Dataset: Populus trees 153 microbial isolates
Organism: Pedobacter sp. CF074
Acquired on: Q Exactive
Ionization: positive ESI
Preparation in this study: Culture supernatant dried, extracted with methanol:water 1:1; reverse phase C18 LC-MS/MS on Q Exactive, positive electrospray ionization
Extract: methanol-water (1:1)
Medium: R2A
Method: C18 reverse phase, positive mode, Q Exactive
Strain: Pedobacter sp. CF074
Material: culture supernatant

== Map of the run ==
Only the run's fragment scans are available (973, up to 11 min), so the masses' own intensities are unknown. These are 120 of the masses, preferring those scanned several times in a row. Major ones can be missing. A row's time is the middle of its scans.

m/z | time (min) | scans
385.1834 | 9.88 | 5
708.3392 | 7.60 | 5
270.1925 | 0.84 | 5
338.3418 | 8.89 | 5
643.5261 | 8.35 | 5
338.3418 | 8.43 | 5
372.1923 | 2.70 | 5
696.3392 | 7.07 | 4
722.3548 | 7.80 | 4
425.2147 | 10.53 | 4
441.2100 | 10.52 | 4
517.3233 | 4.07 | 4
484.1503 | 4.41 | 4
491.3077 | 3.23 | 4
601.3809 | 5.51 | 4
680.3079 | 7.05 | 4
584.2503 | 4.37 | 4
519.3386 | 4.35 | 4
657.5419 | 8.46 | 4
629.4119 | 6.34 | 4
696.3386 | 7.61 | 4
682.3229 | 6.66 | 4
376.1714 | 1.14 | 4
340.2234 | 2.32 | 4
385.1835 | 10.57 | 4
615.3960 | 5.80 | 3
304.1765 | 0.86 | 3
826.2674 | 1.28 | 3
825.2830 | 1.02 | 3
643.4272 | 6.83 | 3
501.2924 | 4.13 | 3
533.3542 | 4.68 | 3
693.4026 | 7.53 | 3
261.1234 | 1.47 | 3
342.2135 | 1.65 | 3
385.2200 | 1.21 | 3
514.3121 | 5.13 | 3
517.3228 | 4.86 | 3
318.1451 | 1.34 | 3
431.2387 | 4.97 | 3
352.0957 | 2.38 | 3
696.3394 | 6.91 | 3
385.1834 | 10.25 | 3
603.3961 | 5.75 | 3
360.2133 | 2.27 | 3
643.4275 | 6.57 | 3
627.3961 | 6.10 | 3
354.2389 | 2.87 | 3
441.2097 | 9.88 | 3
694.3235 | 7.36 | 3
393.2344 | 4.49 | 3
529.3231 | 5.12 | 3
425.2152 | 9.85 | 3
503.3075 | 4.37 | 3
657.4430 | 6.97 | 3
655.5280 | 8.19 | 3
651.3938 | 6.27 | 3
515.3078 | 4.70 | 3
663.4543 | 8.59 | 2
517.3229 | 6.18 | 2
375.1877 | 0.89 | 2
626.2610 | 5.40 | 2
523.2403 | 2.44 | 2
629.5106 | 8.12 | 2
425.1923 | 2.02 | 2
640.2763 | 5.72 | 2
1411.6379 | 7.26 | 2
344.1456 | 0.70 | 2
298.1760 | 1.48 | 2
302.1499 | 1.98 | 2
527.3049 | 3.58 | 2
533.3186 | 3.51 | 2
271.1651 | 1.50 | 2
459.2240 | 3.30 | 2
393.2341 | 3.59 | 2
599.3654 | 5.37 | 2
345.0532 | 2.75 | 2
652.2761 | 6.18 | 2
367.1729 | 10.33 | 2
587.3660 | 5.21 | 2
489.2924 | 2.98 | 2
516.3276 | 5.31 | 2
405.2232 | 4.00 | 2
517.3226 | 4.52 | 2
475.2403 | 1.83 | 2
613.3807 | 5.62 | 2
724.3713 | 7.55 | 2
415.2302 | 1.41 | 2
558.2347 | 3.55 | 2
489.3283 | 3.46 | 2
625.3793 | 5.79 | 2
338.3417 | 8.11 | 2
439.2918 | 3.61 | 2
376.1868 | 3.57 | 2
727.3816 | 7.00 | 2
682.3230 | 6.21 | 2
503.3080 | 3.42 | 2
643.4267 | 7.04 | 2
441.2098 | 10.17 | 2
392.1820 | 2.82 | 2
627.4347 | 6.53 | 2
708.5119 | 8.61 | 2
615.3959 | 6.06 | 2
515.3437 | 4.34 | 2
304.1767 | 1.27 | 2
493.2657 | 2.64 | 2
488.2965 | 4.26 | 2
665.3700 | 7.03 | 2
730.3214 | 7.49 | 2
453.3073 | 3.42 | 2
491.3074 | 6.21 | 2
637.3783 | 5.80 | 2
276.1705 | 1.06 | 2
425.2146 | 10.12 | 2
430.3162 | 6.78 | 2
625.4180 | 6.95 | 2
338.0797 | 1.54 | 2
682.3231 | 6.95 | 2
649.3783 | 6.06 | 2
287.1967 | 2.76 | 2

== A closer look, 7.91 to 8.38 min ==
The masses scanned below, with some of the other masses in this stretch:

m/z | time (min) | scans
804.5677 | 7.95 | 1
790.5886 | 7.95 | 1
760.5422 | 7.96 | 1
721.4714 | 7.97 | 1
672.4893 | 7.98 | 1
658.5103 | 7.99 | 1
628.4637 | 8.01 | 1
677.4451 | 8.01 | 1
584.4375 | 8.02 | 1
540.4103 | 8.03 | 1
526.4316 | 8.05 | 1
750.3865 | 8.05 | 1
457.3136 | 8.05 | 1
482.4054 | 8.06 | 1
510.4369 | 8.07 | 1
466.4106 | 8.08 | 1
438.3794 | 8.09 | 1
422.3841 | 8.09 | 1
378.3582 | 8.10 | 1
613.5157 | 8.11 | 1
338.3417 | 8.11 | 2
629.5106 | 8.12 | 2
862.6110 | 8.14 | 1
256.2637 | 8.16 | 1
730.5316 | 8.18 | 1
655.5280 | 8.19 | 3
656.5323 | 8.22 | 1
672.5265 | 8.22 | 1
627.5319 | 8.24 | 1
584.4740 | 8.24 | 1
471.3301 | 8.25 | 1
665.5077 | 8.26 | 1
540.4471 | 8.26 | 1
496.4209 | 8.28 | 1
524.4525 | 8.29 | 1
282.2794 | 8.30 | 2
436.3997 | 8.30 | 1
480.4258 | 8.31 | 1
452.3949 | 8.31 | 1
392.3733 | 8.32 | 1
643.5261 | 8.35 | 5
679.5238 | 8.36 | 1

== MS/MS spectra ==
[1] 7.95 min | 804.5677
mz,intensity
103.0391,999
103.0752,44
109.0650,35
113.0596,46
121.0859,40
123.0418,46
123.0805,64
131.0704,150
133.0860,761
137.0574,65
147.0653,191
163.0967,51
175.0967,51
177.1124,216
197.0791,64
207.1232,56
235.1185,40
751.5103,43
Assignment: C39H82NO15+; most likely C39H78O15 as [M+NH4]+. No structure assigned. (p = 0.88).
Candidates for C39H78O15 [M+NH4]+, with the chance of each: 0.10 CCCCCCCCCCCCCOCCOCCOCCOCCOCCOCCOCCOCCOCCOCCOCCOCCOCC(=O)O | 0.03 CCCCCCCCCOCCOCCOCCOCCOCCOCCOCCOCCOCCOCCOCCOCCOCC(=O)OC(C)(C)C (in silico) | 0.87 none of these
Assigned peaks: 103.0391: C4H7O3+ | 103.0752: C5H11O2+ | 113.0596: C6H9O2+ | 121.0859: C5H13O3+ | 123.0805: C8H11O+ | 131.0704: C6H11O3+ | 133.0860: C6H13O3+ | 147.0653: C6H11O4+ | 163.0967: C7H15O4+ | 175.0967: C8H15O4+ | 177.1124: C8H17O4+ | 207.1232: C9H19O5+

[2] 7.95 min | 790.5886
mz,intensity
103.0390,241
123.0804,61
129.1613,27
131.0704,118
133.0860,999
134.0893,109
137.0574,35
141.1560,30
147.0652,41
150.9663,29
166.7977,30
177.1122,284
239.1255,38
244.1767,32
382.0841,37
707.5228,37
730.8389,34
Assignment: Tentative composition C39H84NO14+. The call may need more than this one scan. (p = 0.64).
Candidates for C39H80O14 [M+NH4]+, with the chance of each: 0.22 CCCCCCCCCCCCCOCCOCCOCCOCCOCCOCCOCCOCCOCCOCCOCCOCCOCCO | 0.03 CC(C)CCCCCCCCCCOCCOCCOCCOCCOCCOCCOCCOCCOCCOCCOCCOCCOCCO | 0.75 none of these
Assigned peaks: 103.0390: C4H7O3+ | 123.0804: C8H11O+ | 131.0704: C6H11O3+ | 133.0860: C6H13O3+ | 147.0652: C6H11O4+ | 177.1122: C8H17O4+

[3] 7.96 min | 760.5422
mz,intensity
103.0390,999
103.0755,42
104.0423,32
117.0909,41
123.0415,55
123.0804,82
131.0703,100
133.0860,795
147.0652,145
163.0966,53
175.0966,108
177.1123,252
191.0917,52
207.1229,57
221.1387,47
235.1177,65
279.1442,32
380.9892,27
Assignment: C37H78NO14+; most likely C37H74O14 as [M+NH4]+. No structure assigned. (p = 0.92). Class: Carboxylic acids and derivatives.
Candidates for C37H74O14 [M+NH4]+, with the chance of each: 0.18 CCCCCCCCCCCCCOCCOCCOCCOCCOCCOCCOCCOCCOCCOCCOCCOCC(=O)O | 0.03 CCCCCCCCCCCCCOC(=O)COCCOCCOCCOCCOCCOCCOCCOCCOCCOCCOCCO (in silico) | 0.79 none of these
Assigned peaks: 103.0390: C4H7O3+ | 103.0755: C5H11O2+ | 117.0909: C6H13O2+ | 123.0804: C8H11O+ | 131.0703: C6H11O3+ | 133.0860: C6H13O3+ | 147.0652: C6H11O4+ | 163.0966: C7H15O4+ | 175.0966: C8H15O4+ | 177.1123: C8H17O4+ | 191.0917: C8H15O5+ | 207.1229: C9H19O5+ | 221.1387: C10H21O5+ | 235.1177: C10H19O6+

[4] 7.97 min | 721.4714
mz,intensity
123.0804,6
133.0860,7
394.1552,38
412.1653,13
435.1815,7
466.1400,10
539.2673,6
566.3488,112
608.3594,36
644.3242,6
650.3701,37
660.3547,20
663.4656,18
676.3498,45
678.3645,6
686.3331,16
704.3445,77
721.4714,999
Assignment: Composition C35H70NaO13+; not identified further. This ion alone may not settle the call.

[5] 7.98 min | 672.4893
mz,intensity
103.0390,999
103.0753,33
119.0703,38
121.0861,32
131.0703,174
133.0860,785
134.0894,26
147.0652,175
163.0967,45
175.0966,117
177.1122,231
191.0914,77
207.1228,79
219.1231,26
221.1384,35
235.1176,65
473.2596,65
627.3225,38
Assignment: C33H70NO12+; most likely C33H66O12 as [M+NH4]+. No structure assigned. (p = 0.99). Class: Carboxylic acids and derivatives.
Candidates for C33H66O12 [M+NH4]+, with the chance of each: 0.34 CCCCCCCCCCCCCOCCOCCOCCOCCOCCOCCOCCOCCOCCOCC(=O)O | 0.04 CCCCCCCCCCCCCOC(=O)COCCOCCOCCOCCOCCOCCOCCOCCOCCO (in silico) | 0.62 none of these
Assigned peaks: 103.0390: C4H7O3+ | 131.0703: C6H11O3+ | 133.0860: C6H13O3+ | 147.0652: C6H11O4+ | 163.0967: C7H15O4+ | 175.0966: C8H15O4+ | 177.1122: C8H17O4+ | 191.0914: C8H15O5+ | 207.1228: C9H19O5+ | 235.1176: C10H19O6+ | 473.2596: C20H41O12+ (loss of C13H29N)

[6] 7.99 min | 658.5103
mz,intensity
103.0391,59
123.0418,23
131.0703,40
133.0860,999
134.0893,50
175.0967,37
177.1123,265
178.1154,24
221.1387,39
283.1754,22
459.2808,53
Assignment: C33H72NO11+; most likely C33H68O11 as [M+NH4]+. No structure assigned. (p = 0.74). Class: Organooxygen compounds.
Candidates for C33H68O11 [M+NH4]+, with the chance of each: 0.15 CCCCCCCCCCCC(C)OCCOCCOCCOCCOCCOCCOCCOCCOCCOCCO | 0.10 C13-Alcohol-10-ethoxylate, CCCCCCCCCCCCCOCCOCCOCCOCCOCCOCCOCCOCCOCCOCCO | 0.75 none of these
Assigned peaks: 103.0391: C4H7O3+ | 133.0860: C6H13O3+ | 177.1123: C8H17O4+ | 459.2808: C20H43O11+ (loss of C13H29N)

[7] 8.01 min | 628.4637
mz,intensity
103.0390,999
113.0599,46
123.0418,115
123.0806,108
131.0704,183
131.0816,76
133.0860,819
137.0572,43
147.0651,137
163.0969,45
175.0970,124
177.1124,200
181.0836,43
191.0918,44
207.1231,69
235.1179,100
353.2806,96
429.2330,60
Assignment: C31H66NO11+; most likely C31H62O11 as [M+NH4]+. No structure assigned. (p = 0.94). Class: Carboxylic acids and derivatives.
Candidates for C31H62O11 [M+NH4]+, with the chance of each: 0.18 CCCCCCCCCCCCCOCCOCCOCCOCCOCCOCCOCCOCCOCC(=O)O | 0.82 none of these
Assigned peaks: 103.0390: C4H7O3+ | 113.0599: C6H9O2+ | 123.0806: C8H11O+ | 131.0704: C6H11O3+ | 133.0860: C6H13O3+ | 147.0651: C6H11O4+ | 163.0969: C7H15O4+ | 175.0970: C8H15O4+ | 177.1124: C8H17O4+ | 191.0918: C8H15O5+ | 207.1231: C9H19O5+ | 235.1179: C10H19O6+ | 429.2330: C18H37O11+ (loss of C13H29N)

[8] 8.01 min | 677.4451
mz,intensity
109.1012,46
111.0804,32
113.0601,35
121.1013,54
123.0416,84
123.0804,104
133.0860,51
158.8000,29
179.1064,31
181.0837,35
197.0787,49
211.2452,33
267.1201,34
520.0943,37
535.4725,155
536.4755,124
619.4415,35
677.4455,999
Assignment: Elutes with scan 5, and together they fit one molecule, C33H66O12, as [M+NH4]+ there and [M+Na]+ here. That would make the ion C33H66NaO12+.
Assigned peaks: 109.1012: C8H13+ | 111.0804: C7H11O+ | 113.0601: C6H9O2+ | 121.1013: C9H13+ | 123.0416: C5H8NaO2+ | 123.0804: C8H11O+ | 133.0860: C6H13O3+ | 179.1064: C11H15O2+ | 181.0837: C8H14NaO3+ | 197.0787: C8H14NaO4+ | 677.4455: C33H66NaO12+ (precursor)

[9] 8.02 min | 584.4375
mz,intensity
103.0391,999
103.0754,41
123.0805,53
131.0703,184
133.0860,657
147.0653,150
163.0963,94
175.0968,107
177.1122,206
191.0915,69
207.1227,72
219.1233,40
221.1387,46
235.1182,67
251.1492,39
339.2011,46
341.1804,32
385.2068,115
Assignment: C29H62NO10+; most likely C29H58O10 as [M+NH4]+. No structure assigned. (p = 0.98). Class: Carboxylic acids and derivatives.
Candidates for C29H58O10 [M+NH4]+, with the chance of each: 0.21 CCCCCCCCCCCCCOCCOCCOCCOCCOCCOCCOCCOCC(=O)O | 0.79 none of these
Assigned peaks: 103.0391: C4H7O3+ | 103.0754: C5H11O2+ | 123.0805: C8H11O+ | 131.0703: C6H11O3+ | 133.0860: C6H13O3+ | 147.0653: C6H11O4+ | 163.0963: C7H15O4+ | 175.0968: C8H15O4+ | 177.1122: C8H17O4+ | 191.0915: C8H15O5+ | 207.1227: C9H19O5+ | 221.1387: C10H21O5+ | 235.1182: C10H19O6+ | 339.2011: C15H31O8+ | 385.2068: C16H33O10+ (loss of C13H29N)

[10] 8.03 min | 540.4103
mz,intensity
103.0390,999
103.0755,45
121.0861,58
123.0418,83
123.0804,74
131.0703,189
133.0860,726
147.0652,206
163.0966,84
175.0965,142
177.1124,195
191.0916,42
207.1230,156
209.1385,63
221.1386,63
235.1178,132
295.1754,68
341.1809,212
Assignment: C27H58NO9+; most likely C27H54O9 as [M+NH4]+. No structure assigned. (p = 0.98). Class: Carboxylic acids and derivatives.
Assigned peaks: 103.0390: C4H7O3+ | 103.0755: C5H11O2+ | 121.0861: C5H13O3+ | 123.0804: C8H11O+ | 131.0703: C6H11O3+ | 133.0860: C6H13O3+ | 147.0652: C6H11O4+ | 163.0966: C7H15O4+ | 175.0965: C8H15O4+ | 177.1124: C8H17O4+ | 191.0916: C8H15O5+ | 207.1230: C9H19O5+ | 209.1385: C9H21O5+ | 221.1386: C10H21O5+ | 235.1178: C10H19O6+ | 295.1754: C13H27O7+ | 341.1809: C14H29O9+ (loss of C13H29N)

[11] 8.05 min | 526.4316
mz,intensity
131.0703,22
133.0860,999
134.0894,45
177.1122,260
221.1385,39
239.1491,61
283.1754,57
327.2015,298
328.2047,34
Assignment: C27H60NO8+; most likely C27H56O8 as [M+NH4]+. No structure assigned. (p = 0.98). Class: Organooxygen compounds.
Candidates for C27H56O8 [M+NH4]+, with the chance of each: 0.17 CCCCCCCCCCCCCOCCOCCOCCOCCOCCOCCOCCO | 0.09 CCCCCCCCCCCC(C)OCCOCCOCCOCCOCCOCCOCCO (in silico) | 0.74 none of these
Assigned peaks: 239.1491: C10H23O6+ | 283.1754: C12H27O7+ | 327.2015: C14H31O8+ (loss of C13H29N)

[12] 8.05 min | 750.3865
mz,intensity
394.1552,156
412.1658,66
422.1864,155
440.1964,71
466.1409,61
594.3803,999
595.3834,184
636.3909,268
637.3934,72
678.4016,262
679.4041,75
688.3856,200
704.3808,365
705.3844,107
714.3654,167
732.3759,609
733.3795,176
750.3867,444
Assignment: Ion C44H53FN5O3S+; neutral C44H52FN5O3S, RDBE 21; structure open.
Assigned peaks: 412.1658: C25H22N3O3+ | 440.1964: C27H26N3O3+ | 636.3909: C39H50N5O3+ (loss of C5H3FS) | 678.4016: C42H53FN5S+ (loss of C2O3) | 688.3856: C43H51FN5S+ (loss of CH2O3) | 704.3808: C43H51FN5OS+ (loss of CH2O2) | 714.3654: C44H49FN5OS+ (loss of 2 H2O) | 732.3759: C44H51FN5O2S+ (loss of H2O) | 750.3867: C44H53FN5O3S+ (precursor)

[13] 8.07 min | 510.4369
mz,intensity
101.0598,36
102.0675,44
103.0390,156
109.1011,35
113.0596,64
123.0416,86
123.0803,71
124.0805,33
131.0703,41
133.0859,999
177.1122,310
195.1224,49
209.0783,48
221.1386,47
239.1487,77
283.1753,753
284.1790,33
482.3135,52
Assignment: C27H60NO7+; most likely C27H56O7 as [M+NH4]+. No structure assigned. (p = 0.90).
Candidates for C27H56O7 [M+NH4]+, with the chance of each: 0.33 CCCCCCCCCCCCCCCOCCOCCOCCOCCOCCOCCO | 0.06 CCCCCCCCCCCCCC(C)OCCOCCOCCOCCOCCOCCO (in silico) | 0.61 none of these
Assigned peaks: 103.0390: C4H7O3+ | 113.0596: C6H9O2+ | 123.0803: C8H11O+ | 131.0703: C6H11O3+ | 195.1224: C8H19O5+ | 239.1487: C10H23O6+ | 283.1753: C12H27O7+

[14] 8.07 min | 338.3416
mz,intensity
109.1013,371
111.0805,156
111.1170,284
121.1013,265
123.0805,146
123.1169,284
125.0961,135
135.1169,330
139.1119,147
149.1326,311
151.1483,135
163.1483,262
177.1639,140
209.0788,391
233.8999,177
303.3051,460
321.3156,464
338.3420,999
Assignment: A weak lead: FA 22:1 amide, C22H43NO, [M+H]+. (p = 0.58).
Assigned peaks: 109.1013: C8H13+ | 111.0805: C7H11O+ | 111.1170: C8H15+ | 121.1013: C9H13+ | 123.0805: C8H11O+ | 123.1169: C9H15+ | 125.0961: C8H13O+ | 135.1169: C10H15+ | 139.1119: C9H15O+ (loss of C13H29N) | 149.1326: C11H17+ | 151.1483: C11H19+ (loss of C11H25NO) | 163.1483: C12H19+ | 177.1639: C13H21+ | 303.3051: C22H39+ (loss of H2O + NH3) | 321.3156: C22H41O+ (loss of NH3) | 338.3420: C22H44NO+ (precursor)

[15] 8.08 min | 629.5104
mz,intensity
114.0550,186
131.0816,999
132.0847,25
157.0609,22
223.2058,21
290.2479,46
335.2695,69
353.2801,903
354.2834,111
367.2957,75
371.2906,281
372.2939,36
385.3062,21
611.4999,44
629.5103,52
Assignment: C35H69N2O7+; most likely C35H68N2O7 as [M+H]+. No structure assigned. (p = 0.81).
Assigned peaks: 114.0550: C5H8NO2+ | 131.0816: C5H11N2O2+ | 290.2479: C19H32NO+ | 335.2695: C20H35N2O2+ | 353.2801: C20H37N2O3+ | 367.2957: C21H39N2O3+ | 371.2906: C20H39N2O4+ | 611.4999: C35H67N2O6+ (loss of H2O) | 629.5103: C35H69N2O7+ (precursor)

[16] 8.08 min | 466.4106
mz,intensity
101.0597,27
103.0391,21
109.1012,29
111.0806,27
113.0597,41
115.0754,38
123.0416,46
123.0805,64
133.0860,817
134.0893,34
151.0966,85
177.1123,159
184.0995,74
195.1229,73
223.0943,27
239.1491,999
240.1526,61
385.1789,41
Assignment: Tentative composition C25H56NO6+. (p = 0.57).
Candidates for C25H52O6 [M+NH4]+, with the chance of each: 0.22 CCCCCCCCCCCCCCCOCCOCCOCCOCCOCCO | 0.03 CCCCCCCCCCCCCC(C)OCCOCCOCCOCCOCCO (in silico) | 0.75 none of these
Assigned peaks: 113.0597: C6H9O2+ | 123.0805: C8H11O+ | 151.0966: C6H15O4+ | 195.1229: C8H19O5+ | 239.1491: C10H23O6+

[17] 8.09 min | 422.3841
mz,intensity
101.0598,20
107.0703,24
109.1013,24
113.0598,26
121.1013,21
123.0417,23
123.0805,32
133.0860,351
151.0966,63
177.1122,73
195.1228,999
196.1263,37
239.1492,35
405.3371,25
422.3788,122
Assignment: C23H52NO5+; most likely C23H48O5 as [M+NH4]+. No structure assigned. (p = 0.84).
Candidates for C23H48O5 [M+NH4]+, with the chance of each: 0.48 2-[2-[2-(2-pentadecoxyethoxy)ethoxy]ethoxy]ethanol, CCCCCCCCCCCCCCCOCCOCCOCCOCCO | 0.52 none of these
Assigned peaks: 151.0966: C6H15O4+ | 195.1228: C8H19O5+

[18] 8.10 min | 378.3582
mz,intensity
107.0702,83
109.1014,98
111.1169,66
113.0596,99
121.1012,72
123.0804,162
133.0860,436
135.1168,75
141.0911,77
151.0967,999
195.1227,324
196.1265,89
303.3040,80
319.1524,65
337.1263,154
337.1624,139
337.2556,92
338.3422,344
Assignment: Tentatively 2-[2-(2-pentadecoxyethoxy)ethoxy]ethanol, CCCCCCCCCCCCCCCOCCOCCOCCO or a related isomer (C21H44O4, [M+NH4]+). (p = 0.54).
Assigned peaks: 107.0702: C4H11O3+ | 109.1014: C8H13+ | 111.1169: C8H15+ | 113.0596: C6H9O2+ | 121.1012: C9H13+ | 123.0804: C8H11O+ | 135.1168: C10H15+ | 141.0911: C8H13O2+ | 151.0967: C6H15O4+

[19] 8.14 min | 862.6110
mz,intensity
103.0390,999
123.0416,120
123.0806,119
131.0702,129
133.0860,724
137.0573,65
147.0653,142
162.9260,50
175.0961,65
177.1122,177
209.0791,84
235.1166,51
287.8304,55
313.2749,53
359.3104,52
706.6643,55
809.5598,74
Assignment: Tentative composition C45H85N2O13+. The selected precursor is its M+1 isotope peak. (p = 0.56)

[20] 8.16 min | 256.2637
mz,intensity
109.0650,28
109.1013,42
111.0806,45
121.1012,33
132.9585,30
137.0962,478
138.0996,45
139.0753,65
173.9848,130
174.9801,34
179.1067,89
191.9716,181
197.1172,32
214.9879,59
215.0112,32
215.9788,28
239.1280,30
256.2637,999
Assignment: Tentative composition C16H34NO+. Possibly formed in the source.

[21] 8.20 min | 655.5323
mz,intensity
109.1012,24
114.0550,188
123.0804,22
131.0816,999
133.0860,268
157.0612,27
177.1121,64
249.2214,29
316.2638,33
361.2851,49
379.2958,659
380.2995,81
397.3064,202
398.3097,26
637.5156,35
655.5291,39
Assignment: By mass alone: 133.0860 C6H13O3+, 131.0816 C5H11N2O2+, 114.0550 C5H8NO2+. Possible markers: 133.0860 (polyethylene glycol unit). No formula scored well. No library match.

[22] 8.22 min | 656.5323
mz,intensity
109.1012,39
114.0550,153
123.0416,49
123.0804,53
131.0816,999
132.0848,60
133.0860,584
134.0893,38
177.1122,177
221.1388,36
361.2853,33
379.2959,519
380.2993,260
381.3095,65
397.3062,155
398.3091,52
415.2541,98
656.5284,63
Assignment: Tentative composition C37H71N2O7+. The selected precursor is its M+1 isotope peak. (p = 0.58)

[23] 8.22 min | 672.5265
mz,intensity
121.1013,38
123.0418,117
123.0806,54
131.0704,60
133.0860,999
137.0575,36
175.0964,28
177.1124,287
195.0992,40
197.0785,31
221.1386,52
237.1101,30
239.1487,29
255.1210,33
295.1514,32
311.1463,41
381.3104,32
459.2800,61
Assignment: Tentative composition C34H74NO11+. (p = 0.67).
Candidates for C34H70O11 [M+NH4]+, with the chance of each: 0.10 CCCCCCCCCCCCCCOCCOCCOCCOCCOCCOCCOCCOCCOCCOCCO | 0.90 none of these
Assigned peaks: 123.0806: C8H11O+ | 131.0704: C6H11O3+ | 133.0860: C6H13O3+ | 177.1124: C8H17O4+ | 221.1386: C10H21O5+ | 459.2800: C20H43O11+

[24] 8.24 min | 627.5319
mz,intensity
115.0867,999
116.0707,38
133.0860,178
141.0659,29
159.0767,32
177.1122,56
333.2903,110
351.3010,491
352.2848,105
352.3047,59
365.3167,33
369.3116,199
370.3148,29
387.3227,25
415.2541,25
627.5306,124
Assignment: C36H71N2O6+; most likely C36H70N2O6 as [M+H]+. No structure assigned. (p = 0.88). Class: Carboxylic acids and derivatives.
Assigned peaks: 115.0867: C5H11N2O+ | 333.2903: C21H37N2O+ | 351.3010: C21H39N2O2+ | 352.2848: C21H38NO3+ | 369.3116: C21H41N2O3+ | 627.5306: C36H71N2O6+ (precursor)

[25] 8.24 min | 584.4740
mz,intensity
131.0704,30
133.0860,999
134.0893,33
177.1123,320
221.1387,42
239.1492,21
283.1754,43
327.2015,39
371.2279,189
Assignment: Tentative composition C30H66NO9+. (p = 0.66). Class: Organooxygen compounds.
Candidates for C30H62O9 [M+NH4]+, with the chance of each: 0.47 CCCCCCCCCCCCCCOCCOCCOCCOCCOCCOCCOCCOCCO | 0.53 none of these
Assigned peaks: 133.0860: C6H13O3+ | 177.1123: C8H17O4+ | 221.1387: C10H21O5+ | 283.1754: C12H27O7+ | 371.2279: C16H35O9+

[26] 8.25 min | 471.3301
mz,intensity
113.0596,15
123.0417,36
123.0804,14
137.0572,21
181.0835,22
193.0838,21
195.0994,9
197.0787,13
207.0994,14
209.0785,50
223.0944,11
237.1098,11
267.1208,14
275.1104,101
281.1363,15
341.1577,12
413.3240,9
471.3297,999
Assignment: C24H48NaO7+; most likely C24H48O7 as [M+Na]+. No structure assigned. (p = 0.93). Class: Carboxylic acids and derivatives.
Candidates for C24H48O7 [M+Na]+, with the chance of each: 0.41 CCCCCCCCCCCCCCOCCOCCOCCOCCOCC(=O)O | 0.59 none of these
Assigned peaks: 113.0596: C6H9O2+ | 123.0417: C5H8NaO2+ | 123.0804: C8H11O+ | 137.0572: C6H10NaO2+ | 181.0835: C8H14NaO3+ | 195.0994: C9H16NaO3+ | 197.0787: C8H14NaO4+ | 275.1104: C10H20NaO7+ (loss of C14H28) | 413.3240: C22H46NaO5+ (loss of C2H2O2) | 471.3297: C24H48NaO7+ (precursor)

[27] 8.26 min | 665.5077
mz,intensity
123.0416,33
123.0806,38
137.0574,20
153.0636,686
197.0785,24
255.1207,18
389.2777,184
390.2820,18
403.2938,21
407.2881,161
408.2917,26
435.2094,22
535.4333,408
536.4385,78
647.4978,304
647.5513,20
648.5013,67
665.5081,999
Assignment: C36H70N2NaO7+; most likely C36H70N2O7 as [M+Na]+. No structure assigned. This ion alone may not settle the call. (p = 0.82).
Assigned peaks: 123.0416: C5H8NaO2+ | 123.0806: C8H11O+ | 153.0636: C5H10N2NaO2+ | 389.2777: C21H38N2NaO3+ | 407.2881: C21H40N2NaO4+ | 647.4978: C36H68N2NaO6+ (loss of H2O) | 665.5081: C36H70N2NaO7+ (precursor)

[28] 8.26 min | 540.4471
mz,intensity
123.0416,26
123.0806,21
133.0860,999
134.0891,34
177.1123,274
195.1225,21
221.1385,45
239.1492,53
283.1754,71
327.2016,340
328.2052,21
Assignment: Tentatively CCCCCCCCCCCCCCOCCOCCOCCOCCOCCOCCOCCO or a related isomer (C28H58O8, [M+NH4]+). (p = 0.51). Class: Organooxygen compounds.
Assigned peaks: 239.1492: C10H23O6+ | 283.1754: C12H27O7+ | 327.2016: C14H31O8+

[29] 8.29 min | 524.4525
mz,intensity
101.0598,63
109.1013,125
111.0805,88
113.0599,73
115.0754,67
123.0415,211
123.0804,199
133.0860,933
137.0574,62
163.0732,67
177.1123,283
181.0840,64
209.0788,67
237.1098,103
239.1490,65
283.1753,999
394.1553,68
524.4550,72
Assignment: Tentative composition C28H62NO7+. (p = 0.68).
Candidates for C28H58O7 [M+NH4]+, with the chance of each: 0.37 CCCCCCCCCCCCCCCCOCCOCCOCCOCCOCCOCCO | 0.03 CCCCCCCCCCCCCCC(C)OCCOCCOCCOCCOCCOCCO (in silico) | 0.60 none of these
Assigned peaks: 101.0598: C5H9O2+ | 109.1013: C8H13+ | 111.0805: C7H11O+ | 113.0599: C6H9O2+ | 115.0754: C6H11O2+ | 123.0804: C8H11O+ | 239.1490: C10H23O6+ | 283.1753: C12H27O7+ | 524.4550: C28H62NO7+ (precursor)

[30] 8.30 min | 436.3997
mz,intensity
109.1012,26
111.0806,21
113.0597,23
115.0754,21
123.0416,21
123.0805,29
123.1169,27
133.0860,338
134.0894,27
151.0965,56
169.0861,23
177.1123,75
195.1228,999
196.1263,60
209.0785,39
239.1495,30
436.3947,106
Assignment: Tentatively 2-[2-[2-(2-hexadecoxyethoxy)ethoxy]ethoxy]ethanol, CCCCCCCCCCCCCCCCOCCOCCOCCOCCO or a related isomer (C24H50O5, [M+NH4]+). (p = 0.69). Class: Organooxygen compounds.
Assigned peaks: 151.0965: C6H15O4+ | 195.1228: C8H19O5+ | 436.3947: C24H54NO5+ (precursor)

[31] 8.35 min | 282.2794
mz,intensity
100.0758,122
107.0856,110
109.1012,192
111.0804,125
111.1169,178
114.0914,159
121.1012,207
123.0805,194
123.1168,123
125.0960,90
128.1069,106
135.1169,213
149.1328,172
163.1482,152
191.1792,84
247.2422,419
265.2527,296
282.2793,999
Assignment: C18H36NO+; most likely C18H35NO as [M+H]+. No structure assigned. (p = 0.91). Class: Fatty Acyls.
Assigned peaks: 100.0758: C5H10NO+ (loss of C13H26) | 107.0856: C8H11+ | 109.1012: C8H13+ (loss of C10H23NO) | 111.0804: C7H11O+ (loss of C11H25N) | 111.1169: C8H15+ (loss of C10H21NO) | 114.0914: C6H12NO+ (loss of C12H24) | 121.1012: C9H13+ | 123.0805: C8H11O+ | 123.1168: C9H15+ (loss of C9H21NO) | 125.0960: C8H13O+ (loss of C10H23N) | 128.1069: C7H14NO+ (loss of C11H22) | 135.1169: C10H15+ | 149.1328: C11H17+ | 247.2422: C18H31+ (loss of H2O + NH3) | 265.2527: C18H33O+ (loss of NH3) | 282.2793: C18H36NO+ (precursor)

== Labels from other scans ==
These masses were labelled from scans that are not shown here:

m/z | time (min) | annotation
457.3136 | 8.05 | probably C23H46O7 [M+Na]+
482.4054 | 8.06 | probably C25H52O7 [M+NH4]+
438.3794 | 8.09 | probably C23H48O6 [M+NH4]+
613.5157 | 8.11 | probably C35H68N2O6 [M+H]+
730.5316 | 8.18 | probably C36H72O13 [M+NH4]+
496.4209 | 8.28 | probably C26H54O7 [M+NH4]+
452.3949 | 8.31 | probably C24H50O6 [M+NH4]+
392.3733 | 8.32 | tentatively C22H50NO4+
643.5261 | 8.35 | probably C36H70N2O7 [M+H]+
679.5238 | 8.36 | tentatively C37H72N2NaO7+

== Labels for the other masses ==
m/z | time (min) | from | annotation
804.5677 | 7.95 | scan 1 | probably C39H78O15 [M+NH4]+
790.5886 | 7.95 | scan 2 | tentatively C39H84NO14+
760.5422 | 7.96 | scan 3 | probably C37H74O14 [M+NH4]+
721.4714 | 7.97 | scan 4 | probably C35H70NaO13+
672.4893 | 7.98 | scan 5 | probably C33H66O12 [M+NH4]+
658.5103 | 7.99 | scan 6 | probably C33H68O11 [M+NH4]+
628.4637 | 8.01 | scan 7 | probably C31H62O11 [M+NH4]+
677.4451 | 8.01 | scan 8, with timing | probably [M+Na]+ of the molecule that gives 672.4893 (C33H66O12)
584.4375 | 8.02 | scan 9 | probably C29H58O10 [M+NH4]+
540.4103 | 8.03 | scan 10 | probably C27H54O9 [M+NH4]+
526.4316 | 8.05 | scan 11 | probably C27H56O8 [M+NH4]+
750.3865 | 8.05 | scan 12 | C44H53FN5O3S+
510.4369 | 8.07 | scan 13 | probably C27H56O7 [M+NH4]+
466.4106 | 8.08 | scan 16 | tentatively C25H56NO6+
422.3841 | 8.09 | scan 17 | probably C23H48O5 [M+NH4]+
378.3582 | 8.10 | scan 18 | tentatively 2-[2-(2-pentadecoxyethoxy)ethoxy]ethanol or an isomer, C21H44O4 [M+NH4]+, usually a lab contaminant
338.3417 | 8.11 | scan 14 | tentatively FA 22:1 amide, C22H43NO [M+H]+, usually a lab contaminant
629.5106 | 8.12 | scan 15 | probably C35H68N2O7 [M+H]+
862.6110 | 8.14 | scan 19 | perhaps an isotope peak of C45H85N2O13+
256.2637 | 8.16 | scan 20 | tentatively C16H34NO+
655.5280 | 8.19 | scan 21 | not assigned
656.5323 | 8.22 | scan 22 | perhaps an isotope peak of C37H71N2O7+
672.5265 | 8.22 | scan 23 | tentatively C34H74NO11+
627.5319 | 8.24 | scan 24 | probably C36H70N2O6 [M+H]+
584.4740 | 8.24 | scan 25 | tentatively C30H66NO9+
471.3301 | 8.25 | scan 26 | probably C24H48O7 [M+Na]+
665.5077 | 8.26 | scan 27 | probably C36H70N2O7 [M+Na]+
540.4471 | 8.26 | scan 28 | tentatively CCCCCCCCCCCCCCOCCOCCOCCOCCOCCOCCOCCO or an isomer, C28H58O8 [M+NH4]+, usually a lab contaminant
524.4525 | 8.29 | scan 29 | tentatively C28H62NO7+
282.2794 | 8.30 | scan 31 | probably C18H35NO [M+H]+
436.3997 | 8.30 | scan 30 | tentatively 2-[2-[2-(2-hexadecoxyethoxy)ethoxy]ethoxy]ethanol or an isomer, C24H50O5 [M+NH4]+, usually a lab contaminant
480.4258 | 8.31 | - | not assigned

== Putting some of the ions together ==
- At 7.98 min, 2 masses probably come from one molecule, C33H66O12: 672.4893 [M+NH4]+ and 677.4451 [M+Na]+.